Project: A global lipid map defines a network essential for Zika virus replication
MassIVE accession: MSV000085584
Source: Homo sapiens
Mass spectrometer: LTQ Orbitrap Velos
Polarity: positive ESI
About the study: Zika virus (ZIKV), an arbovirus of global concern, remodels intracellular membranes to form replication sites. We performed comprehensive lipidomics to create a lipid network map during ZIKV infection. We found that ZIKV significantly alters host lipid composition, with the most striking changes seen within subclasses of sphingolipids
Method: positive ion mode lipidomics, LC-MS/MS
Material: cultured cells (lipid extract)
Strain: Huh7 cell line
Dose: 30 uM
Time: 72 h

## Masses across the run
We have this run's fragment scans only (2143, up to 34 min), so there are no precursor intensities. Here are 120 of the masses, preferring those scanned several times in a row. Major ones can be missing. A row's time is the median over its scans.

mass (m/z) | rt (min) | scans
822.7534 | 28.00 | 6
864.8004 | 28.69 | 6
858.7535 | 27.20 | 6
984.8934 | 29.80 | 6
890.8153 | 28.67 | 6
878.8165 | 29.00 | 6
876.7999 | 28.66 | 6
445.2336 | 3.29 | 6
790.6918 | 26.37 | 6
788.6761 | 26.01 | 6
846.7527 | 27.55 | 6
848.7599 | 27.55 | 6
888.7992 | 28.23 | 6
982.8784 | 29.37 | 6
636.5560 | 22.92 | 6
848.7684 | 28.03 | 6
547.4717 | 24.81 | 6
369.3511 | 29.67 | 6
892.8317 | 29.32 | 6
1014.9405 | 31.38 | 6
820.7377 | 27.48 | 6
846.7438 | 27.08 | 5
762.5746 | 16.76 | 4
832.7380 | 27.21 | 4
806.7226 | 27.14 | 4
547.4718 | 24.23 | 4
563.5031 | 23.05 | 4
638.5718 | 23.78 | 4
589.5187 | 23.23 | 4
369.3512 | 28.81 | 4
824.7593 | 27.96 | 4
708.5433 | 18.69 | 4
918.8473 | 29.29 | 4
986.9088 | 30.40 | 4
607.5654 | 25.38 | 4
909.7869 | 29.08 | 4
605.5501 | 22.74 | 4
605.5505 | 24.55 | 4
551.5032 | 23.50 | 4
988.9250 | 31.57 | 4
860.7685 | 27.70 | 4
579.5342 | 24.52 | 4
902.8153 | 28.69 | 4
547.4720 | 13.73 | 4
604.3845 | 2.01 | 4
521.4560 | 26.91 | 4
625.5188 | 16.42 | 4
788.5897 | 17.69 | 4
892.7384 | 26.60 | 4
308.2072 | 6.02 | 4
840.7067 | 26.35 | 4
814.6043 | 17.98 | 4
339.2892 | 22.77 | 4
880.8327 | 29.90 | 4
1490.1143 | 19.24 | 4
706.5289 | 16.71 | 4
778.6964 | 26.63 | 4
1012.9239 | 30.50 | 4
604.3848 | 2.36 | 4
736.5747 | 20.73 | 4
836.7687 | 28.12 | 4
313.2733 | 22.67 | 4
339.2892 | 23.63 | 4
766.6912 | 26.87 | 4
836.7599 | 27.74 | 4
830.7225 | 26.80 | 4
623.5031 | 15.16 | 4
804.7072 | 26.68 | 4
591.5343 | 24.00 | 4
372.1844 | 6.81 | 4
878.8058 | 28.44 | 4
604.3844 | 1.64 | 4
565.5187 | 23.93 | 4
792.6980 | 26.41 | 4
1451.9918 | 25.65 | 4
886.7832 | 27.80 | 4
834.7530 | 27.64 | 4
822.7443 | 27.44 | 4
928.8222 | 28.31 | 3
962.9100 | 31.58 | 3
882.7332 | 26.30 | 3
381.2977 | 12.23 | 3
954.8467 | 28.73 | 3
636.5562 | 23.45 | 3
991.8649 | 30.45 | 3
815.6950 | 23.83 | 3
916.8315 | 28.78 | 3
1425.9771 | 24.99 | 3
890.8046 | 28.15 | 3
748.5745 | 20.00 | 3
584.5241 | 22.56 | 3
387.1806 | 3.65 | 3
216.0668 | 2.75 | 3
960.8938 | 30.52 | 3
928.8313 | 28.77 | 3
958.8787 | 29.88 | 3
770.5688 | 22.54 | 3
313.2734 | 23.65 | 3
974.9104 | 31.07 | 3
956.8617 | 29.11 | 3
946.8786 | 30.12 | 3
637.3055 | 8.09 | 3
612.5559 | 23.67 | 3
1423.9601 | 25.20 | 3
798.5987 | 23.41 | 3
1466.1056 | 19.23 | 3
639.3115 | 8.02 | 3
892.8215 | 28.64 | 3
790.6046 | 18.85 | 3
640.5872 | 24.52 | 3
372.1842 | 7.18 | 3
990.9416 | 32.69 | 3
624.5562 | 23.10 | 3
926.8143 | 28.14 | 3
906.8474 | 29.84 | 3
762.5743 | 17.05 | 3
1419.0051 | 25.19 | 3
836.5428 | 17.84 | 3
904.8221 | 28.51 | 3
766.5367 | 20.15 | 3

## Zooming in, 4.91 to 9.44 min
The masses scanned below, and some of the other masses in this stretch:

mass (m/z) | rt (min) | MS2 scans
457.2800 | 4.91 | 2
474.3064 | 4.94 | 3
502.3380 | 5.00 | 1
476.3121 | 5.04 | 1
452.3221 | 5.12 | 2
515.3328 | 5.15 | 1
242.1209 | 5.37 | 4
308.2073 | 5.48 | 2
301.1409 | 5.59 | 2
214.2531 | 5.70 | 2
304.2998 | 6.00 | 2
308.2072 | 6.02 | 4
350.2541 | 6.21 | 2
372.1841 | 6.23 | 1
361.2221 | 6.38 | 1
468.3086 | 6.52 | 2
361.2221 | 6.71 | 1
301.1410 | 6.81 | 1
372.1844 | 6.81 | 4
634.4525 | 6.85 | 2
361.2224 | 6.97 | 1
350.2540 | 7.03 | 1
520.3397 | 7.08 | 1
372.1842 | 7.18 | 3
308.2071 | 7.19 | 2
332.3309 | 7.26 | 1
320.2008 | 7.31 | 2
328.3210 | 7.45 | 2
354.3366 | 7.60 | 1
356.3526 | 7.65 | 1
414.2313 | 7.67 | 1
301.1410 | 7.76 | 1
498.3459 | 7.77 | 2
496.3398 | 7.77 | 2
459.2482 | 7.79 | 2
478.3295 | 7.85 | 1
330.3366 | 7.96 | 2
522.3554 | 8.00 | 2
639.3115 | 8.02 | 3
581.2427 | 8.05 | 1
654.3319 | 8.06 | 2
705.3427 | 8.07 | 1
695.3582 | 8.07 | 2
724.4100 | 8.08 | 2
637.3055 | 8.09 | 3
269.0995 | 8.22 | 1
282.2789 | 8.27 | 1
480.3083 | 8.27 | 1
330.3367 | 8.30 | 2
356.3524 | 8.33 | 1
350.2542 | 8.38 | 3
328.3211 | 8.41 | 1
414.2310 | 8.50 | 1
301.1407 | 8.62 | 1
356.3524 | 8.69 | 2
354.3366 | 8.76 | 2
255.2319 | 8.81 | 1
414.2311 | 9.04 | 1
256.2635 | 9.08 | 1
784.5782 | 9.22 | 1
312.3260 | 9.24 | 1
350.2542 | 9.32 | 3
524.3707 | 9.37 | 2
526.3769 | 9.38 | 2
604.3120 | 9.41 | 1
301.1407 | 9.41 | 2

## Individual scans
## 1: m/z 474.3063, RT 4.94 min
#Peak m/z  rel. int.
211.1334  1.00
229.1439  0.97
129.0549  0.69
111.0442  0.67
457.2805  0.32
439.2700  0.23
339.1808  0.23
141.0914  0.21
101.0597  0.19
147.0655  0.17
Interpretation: The ion is C24H44NO8+.
Peak formulas, by exact mass:
  101.0597 C5H9O2+
  111.0442 C6H7O2+
  129.0549 C6H9O3+
  141.0914 C8H13O2+
  147.0655 C6H11O4+
  211.1334 C12H19O3+
  229.1439 C12H21O4+
  439.2700 C24H39O7+
  457.2805 C24H41O8+

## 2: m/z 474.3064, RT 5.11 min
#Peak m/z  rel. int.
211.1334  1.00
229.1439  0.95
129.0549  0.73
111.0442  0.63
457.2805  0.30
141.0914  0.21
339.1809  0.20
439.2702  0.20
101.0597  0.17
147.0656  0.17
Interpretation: The ion is C24H44NO8+.
Peak formulas, by exact mass:
  101.0597 C5H9O2+
  111.0442 C6H7O2+
  129.0549 C6H9O3+
  141.0914 C8H13O2+
  147.0656 C6H11O4+
  211.1334 C12H19O3+
  229.1439 C12H21O4+
  439.2702 C24H39O7+
  457.2805 C24H41O8+

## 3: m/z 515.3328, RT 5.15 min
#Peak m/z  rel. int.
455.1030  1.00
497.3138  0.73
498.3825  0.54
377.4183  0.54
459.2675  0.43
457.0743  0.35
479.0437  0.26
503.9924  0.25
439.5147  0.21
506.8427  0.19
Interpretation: Ion formula probably C26H47N2O8+. Another ion of the same compound would help confirm this. Some main peaks are unassigned, so the spectrum may be mixed.

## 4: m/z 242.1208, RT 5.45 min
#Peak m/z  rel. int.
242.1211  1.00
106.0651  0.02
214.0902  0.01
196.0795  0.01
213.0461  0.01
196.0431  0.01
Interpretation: C12H20NO2S+; most likely C12H19NO2S as [M+H]+. No structure assigned.
Peak formulas, by exact mass:
  106.0651 C7H8N+
  196.0795 C10H14NOS+
  214.0902 C10H16NO2S+
  242.1211 precursor

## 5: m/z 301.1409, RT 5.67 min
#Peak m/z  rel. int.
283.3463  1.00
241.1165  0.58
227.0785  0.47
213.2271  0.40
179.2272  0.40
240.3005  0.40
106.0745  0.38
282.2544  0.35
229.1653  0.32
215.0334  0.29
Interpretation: Ion formula probably C16H22NaO4+.

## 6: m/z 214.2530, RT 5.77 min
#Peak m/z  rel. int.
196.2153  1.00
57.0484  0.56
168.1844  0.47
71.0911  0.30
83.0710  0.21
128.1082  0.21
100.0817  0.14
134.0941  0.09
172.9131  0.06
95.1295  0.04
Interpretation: Ion formula probably C14H32N+. Some main peaks are unassigned, so the spectrum may be mixed.

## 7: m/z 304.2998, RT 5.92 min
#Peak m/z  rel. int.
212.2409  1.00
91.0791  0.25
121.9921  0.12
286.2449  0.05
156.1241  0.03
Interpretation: Ion formula probably C21H38N+. Some main peaks are unassigned, so the spectrum may be mixed.

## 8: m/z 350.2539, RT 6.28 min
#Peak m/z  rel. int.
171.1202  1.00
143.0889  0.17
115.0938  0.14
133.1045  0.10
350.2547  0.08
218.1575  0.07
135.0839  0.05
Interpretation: Tentative formulas, best first: C18H40NOS2+, score 0.18.

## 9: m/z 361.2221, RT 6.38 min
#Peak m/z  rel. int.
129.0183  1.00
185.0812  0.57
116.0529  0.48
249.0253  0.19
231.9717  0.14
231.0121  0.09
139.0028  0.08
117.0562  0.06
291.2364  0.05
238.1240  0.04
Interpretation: [M+H]+ of C18H32O7; best candidate, uncertain: Tributyl citrate, CCCCOC(=O)CC(O)(CC(=O)OCCCC)C(=O)OCCCC. This scan alone may not settle the call.
Peak formulas, by exact mass:
  129.0183 C5H5O4+
  185.0812 C9H13O4+
Ranked candidates for C18H32O7 [M+H]+:
  Tributyl citrate, CCCCOC(=O)CC(O)(CC(=O)OCCCC)C(=O)OCCCC: 0.60
  tris(2-methylpropyl) 2-hydroxypropane-1,2,3-tricarboxylate, CC(C)COC(=O)CC(O)(CC(=O)OCC(C)C)C(=O)OCC(C)C: 0.05
  not listed: 0.35

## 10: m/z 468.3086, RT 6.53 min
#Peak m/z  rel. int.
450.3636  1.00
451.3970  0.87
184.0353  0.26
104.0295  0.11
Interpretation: The ion is C22H47NO7P+. This scan alone may not settle the call. Some main peaks are unassigned, so the spectrum may be mixed.

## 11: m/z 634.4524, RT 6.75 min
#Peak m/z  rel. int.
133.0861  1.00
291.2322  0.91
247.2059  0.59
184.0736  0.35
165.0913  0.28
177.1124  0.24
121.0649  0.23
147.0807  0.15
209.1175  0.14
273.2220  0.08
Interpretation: Tentative formulas, best first: C33H64NO10+, score 0.79. If right, neutral C33H60O10, [M+NH4]+. If C33H64NO10+: assigned product ions: 291.2322 C19H31O2+, 273.2220 C19H29O+, 247.2059 C17H27O+, 209.1175 C12H17O3+, 177.1124 C8H17O4+, 165.0913 C10H13O2+, 147.0807 C10H11O+, 133.0861 C6H13O3+, 121.0649 C8H9O+.

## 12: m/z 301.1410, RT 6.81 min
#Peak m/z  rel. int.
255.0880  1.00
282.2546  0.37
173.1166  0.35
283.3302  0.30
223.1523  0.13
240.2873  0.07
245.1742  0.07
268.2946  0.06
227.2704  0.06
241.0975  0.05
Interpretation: Ion formula probably C16H22NaO4+. This scan alone may not settle the call. Some main peaks are unassigned, so the spectrum may be mixed.

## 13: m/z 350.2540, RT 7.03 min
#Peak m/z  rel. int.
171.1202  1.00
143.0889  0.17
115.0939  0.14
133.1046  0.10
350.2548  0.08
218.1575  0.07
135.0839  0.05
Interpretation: Tentative formulas, best first: C18H40NOS2+, score 0.16.

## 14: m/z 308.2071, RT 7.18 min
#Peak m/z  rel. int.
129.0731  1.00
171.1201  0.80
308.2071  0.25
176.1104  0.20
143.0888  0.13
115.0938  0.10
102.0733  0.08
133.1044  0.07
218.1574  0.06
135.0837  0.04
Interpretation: Tentative formulas, best first: C15H34NOS2+, score 0.09.

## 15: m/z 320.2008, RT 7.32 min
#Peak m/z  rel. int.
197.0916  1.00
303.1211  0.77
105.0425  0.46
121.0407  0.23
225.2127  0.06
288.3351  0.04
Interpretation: The ion is C22H26NO+. This scan alone may not settle the call. Some main peaks are unassigned, so the spectrum may be mixed.

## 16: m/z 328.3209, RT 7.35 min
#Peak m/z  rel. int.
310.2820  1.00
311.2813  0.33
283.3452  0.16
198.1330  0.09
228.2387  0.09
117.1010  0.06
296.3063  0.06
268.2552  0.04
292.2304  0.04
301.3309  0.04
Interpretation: Ion formula probably C20H42NO2+. Some main peaks are unassigned, so the spectrum may be mixed.

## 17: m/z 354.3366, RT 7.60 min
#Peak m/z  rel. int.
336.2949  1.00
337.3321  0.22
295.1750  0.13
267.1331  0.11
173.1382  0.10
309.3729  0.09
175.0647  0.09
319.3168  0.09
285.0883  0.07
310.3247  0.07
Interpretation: Ion formula probably C22H44NO2+. Some main peaks are unassigned, so the spectrum may be mixed.

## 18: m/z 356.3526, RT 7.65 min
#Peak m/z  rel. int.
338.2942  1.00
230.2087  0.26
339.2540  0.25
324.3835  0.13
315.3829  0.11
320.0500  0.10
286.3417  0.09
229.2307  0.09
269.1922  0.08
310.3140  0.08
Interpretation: Ion formula probably C22H46NO2+.

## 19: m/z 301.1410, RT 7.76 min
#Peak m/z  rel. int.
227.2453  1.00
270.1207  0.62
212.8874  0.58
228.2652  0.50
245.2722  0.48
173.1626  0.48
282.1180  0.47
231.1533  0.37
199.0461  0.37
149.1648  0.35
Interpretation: The ion is C16H22NaO4+. Another ion of the same compound would help confirm this.

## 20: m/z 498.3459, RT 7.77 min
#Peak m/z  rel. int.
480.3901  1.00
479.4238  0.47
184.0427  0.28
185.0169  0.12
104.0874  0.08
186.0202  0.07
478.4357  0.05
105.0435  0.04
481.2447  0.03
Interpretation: Ion formula probably C24H51NO7P+. The selected precursor is its M+2 isotope peak.

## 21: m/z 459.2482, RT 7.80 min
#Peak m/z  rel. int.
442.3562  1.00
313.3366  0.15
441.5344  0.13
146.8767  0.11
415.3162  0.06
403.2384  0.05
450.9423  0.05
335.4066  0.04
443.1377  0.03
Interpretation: Ion formula probably C21H41NaO7P+. This scan alone may not settle the call. Some main peaks are unassigned, so the spectrum may be mixed.

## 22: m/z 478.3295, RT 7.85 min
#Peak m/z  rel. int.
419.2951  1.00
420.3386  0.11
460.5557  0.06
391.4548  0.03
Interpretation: The ion is C24H49NO6P+. Another ion of the same compound would help confirm this.

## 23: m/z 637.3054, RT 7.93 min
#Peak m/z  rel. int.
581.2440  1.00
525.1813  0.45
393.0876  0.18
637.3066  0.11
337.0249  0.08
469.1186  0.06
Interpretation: Ion formula probably C33H51O8P2+. Another ion of the same compound would help confirm this.
Peak formulas, by exact mass:
  393.0876 C15H23O8P2+
  469.1186 C21H27O8P2+
  525.1813 C25H35O8P2+
  581.2440 C29H43O8P2+
  637.3066 precursor

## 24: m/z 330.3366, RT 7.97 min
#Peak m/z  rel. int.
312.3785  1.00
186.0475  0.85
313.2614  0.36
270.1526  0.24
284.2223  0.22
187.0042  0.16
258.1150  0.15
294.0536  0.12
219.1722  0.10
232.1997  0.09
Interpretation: Ion formula probably C20H44NO2+.

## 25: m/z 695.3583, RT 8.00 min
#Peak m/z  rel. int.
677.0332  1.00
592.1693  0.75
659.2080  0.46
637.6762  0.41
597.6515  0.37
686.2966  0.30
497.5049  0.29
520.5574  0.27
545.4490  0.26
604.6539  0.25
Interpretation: Ion formula probably C35H57N2O8P2+. Another ion of the same compound would help confirm this. Some main peaks are unassigned, so the spectrum may be mixed.

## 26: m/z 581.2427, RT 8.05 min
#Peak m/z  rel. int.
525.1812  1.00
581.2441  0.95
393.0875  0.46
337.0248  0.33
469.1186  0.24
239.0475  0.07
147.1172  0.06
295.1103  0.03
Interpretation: Precursor loses C4H8 to 525.1812. By mass alone: 147.1172 C11H15+.

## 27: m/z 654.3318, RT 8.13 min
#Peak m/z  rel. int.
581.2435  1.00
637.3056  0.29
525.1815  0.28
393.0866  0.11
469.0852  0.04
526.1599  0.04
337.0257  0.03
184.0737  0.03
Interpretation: Ion formula probably C33H54NO8P2+.
Peak formulas, by exact mass:
  393.0866 C15H23O8P2+
  525.1815 C25H35O8P2+
  581.2435 C29H43O8P2+
  637.3056 C33H51O8P2+
Ranked candidates for C33H50O8P2 [M+NH4]+:
  CC(C)(C)c1ccc(OP2(=O)OCC3(CO2)COP(=O)(Oc2ccc(C(C)(C)C)cc2C(C)(C)C)OC3)c(C(C)(C)C)c1: 0.33
  not listed: 0.67

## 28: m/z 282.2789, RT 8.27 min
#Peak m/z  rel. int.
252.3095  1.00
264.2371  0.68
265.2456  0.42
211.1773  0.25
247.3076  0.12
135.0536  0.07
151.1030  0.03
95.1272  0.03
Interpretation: Ion formula probably C18H36NO+. Some main peaks are unassigned, so the spectrum may be mixed.

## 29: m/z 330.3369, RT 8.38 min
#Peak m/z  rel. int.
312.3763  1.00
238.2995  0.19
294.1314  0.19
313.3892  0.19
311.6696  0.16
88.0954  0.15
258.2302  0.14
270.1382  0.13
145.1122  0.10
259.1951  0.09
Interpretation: Ion formula probably C20H44NO2+. Some main peaks are unassigned, so the spectrum may be mixed.

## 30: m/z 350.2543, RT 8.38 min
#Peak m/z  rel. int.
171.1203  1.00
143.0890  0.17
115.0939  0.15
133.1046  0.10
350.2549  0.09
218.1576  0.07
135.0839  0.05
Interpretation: Tentative formulas, best first: C18H40NOS2+, score 0.20.

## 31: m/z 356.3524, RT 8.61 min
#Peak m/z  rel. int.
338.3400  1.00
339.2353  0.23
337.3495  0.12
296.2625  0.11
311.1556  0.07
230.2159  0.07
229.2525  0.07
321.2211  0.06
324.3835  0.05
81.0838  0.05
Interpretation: Ion formula probably C22H46NO2+.

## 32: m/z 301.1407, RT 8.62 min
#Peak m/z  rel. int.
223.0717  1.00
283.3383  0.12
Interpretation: Ion formula probably C16H22NaO4+. This scan alone may not settle the call.

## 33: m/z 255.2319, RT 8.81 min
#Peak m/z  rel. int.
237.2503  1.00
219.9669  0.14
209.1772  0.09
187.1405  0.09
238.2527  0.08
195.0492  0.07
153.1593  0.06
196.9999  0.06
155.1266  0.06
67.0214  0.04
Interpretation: Ion formula probably C16H31O2+. This scan alone may not settle the call. Some main peaks are unassigned, so the spectrum may be mixed.

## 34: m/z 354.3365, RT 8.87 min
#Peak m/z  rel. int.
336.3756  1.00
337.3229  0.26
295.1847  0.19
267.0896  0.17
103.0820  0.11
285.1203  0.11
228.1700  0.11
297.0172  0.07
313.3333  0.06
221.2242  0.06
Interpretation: The ion is C22H44NO2+. This scan alone may not settle the call.

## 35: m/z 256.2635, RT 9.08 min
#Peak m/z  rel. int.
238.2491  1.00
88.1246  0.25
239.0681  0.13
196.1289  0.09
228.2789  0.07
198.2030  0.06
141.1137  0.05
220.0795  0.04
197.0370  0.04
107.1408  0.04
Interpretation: The ion is C16H34NO+. This scan alone may not settle the call.

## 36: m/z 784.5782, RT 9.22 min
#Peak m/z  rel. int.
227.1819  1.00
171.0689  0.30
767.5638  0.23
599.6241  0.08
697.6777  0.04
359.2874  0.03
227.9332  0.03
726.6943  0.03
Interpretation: The ion is C40H82NO13+. This scan alone may not settle the call. Some main peaks are unassigned, so the spectrum may be mixed.

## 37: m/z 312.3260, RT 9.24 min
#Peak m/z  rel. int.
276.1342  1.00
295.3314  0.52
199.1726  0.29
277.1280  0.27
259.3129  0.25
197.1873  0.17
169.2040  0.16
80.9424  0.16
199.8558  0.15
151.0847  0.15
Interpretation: Ion formula probably C20H42NO+. Some main peaks are unassigned, so the spectrum may be mixed.

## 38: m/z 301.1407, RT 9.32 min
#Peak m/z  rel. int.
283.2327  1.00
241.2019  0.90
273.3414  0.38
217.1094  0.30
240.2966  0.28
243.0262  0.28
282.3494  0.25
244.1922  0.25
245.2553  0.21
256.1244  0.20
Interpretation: The ion is C16H22NaO4+. This scan alone may not settle the call. Some main peaks are unassigned, so the spectrum may be mixed.

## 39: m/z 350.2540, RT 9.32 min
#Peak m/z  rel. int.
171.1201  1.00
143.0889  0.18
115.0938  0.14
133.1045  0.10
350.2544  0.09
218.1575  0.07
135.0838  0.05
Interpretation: Tentative formulas, best first: C18H40NOS2+, score 0.21.

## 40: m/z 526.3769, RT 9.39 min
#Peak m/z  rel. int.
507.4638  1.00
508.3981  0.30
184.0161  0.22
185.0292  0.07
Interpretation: Ion formula probably C26H55NO7P+. The selected precursor is its M+2 isotope peak.

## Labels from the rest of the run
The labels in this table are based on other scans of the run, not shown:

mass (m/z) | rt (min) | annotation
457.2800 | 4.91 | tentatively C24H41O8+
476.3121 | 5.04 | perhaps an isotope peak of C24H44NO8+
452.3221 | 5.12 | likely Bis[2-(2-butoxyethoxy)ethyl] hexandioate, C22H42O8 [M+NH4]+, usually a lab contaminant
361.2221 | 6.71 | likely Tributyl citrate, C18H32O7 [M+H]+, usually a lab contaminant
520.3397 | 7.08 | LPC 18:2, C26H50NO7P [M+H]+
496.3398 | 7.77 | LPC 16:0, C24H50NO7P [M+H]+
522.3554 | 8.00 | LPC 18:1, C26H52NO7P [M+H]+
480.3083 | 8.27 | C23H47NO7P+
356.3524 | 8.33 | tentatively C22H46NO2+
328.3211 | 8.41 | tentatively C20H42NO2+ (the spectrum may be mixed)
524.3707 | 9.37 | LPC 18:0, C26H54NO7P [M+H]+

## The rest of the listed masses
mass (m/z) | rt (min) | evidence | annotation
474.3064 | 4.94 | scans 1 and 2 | C24H44NO8+
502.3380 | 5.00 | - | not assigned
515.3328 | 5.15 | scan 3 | tentatively C26H47N2O8+ (the spectrum may be mixed)
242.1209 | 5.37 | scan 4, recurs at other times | probably C12H19NO2S [M+H]+ (perhaps background, or a peak's tail)
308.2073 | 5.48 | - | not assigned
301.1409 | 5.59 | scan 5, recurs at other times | tentatively C16H22NaO4+ (perhaps background, or a peak's tail)
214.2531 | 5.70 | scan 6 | tentatively C14H32N+ (the spectrum may be mixed)
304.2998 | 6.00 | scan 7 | tentatively C21H38N+ (the spectrum may be mixed)
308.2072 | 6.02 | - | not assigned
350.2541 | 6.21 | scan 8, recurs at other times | not assigned (perhaps background, or a peak's tail)
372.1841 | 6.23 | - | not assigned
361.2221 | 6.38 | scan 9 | tentatively Tributyl citrate, C18H32O7 [M+H]+, usually a lab contaminant
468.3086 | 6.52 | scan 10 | probably C22H47NO7P+ (the spectrum may be mixed)
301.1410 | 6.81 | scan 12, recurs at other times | tentatively C16H22NaO4+ (the spectrum may be mixed) (perhaps background, or a peak's tail)
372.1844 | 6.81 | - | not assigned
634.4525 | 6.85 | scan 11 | not assigned
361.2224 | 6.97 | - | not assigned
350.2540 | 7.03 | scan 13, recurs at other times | not assigned (perhaps background, or a peak's tail)
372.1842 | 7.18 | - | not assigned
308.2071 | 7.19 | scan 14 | not assigned
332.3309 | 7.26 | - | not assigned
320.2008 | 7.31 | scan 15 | probably C22H26NO+ (the spectrum may be mixed)
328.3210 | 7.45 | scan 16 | tentatively C20H42NO2+ (the spectrum may be mixed)
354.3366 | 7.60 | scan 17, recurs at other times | tentatively C22H44NO2+ (the spectrum may be mixed) (perhaps background, or a peak's tail)
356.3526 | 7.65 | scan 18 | tentatively C22H46NO2+
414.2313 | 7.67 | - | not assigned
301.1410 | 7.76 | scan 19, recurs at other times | probably C16H22NaO4+ (perhaps background, or a peak's tail)
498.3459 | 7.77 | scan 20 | perhaps an isotope peak of C24H51NO7P+
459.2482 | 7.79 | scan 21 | tentatively C21H41NaO7P+ (the spectrum may be mixed)
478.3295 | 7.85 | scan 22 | probably C24H49NO6P+
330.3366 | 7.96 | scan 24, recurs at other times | tentatively C20H44NO2+ (perhaps background, or a peak's tail)
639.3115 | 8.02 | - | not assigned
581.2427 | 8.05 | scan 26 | not assigned
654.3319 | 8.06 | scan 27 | tentatively C33H54NO8P2+
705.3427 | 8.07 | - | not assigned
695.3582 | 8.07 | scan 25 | tentatively C35H57N2O8P2+ (the spectrum may be mixed)
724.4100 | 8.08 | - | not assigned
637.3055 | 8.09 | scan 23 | tentatively C33H51O8P2+
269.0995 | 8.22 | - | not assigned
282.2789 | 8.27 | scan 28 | tentatively C18H36NO+ (the spectrum may be mixed)
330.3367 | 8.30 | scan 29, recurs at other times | tentatively C20H44NO2+ (the spectrum may be mixed) (perhaps background, or a peak's tail)
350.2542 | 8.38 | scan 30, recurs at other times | not assigned (perhaps background, or a peak's tail)
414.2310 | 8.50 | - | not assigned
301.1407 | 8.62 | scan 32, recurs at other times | tentatively C16H22NaO4+ (perhaps background, or a peak's tail)
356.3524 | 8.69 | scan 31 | tentatively C22H46NO2+
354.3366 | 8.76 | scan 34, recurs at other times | probably C22H44NO2+ (perhaps background, or a peak's tail)
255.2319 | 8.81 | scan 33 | tentatively C16H31O2+ (the spectrum may be mixed)
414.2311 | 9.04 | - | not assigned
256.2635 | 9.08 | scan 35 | probably C16H34NO+
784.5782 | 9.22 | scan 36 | probably C40H82NO13+ (the spectrum may be mixed)
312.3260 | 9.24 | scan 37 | tentatively C20H42NO+ (the spectrum may be mixed)
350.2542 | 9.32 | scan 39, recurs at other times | not assigned (perhaps background, or a peak's tail)
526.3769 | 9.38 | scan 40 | perhaps an isotope peak of C26H55NO7P+
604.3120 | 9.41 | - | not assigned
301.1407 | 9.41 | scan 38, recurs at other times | probably C16H22NaO4+ (the spectrum may be mixed) (perhaps background, or a peak's tail)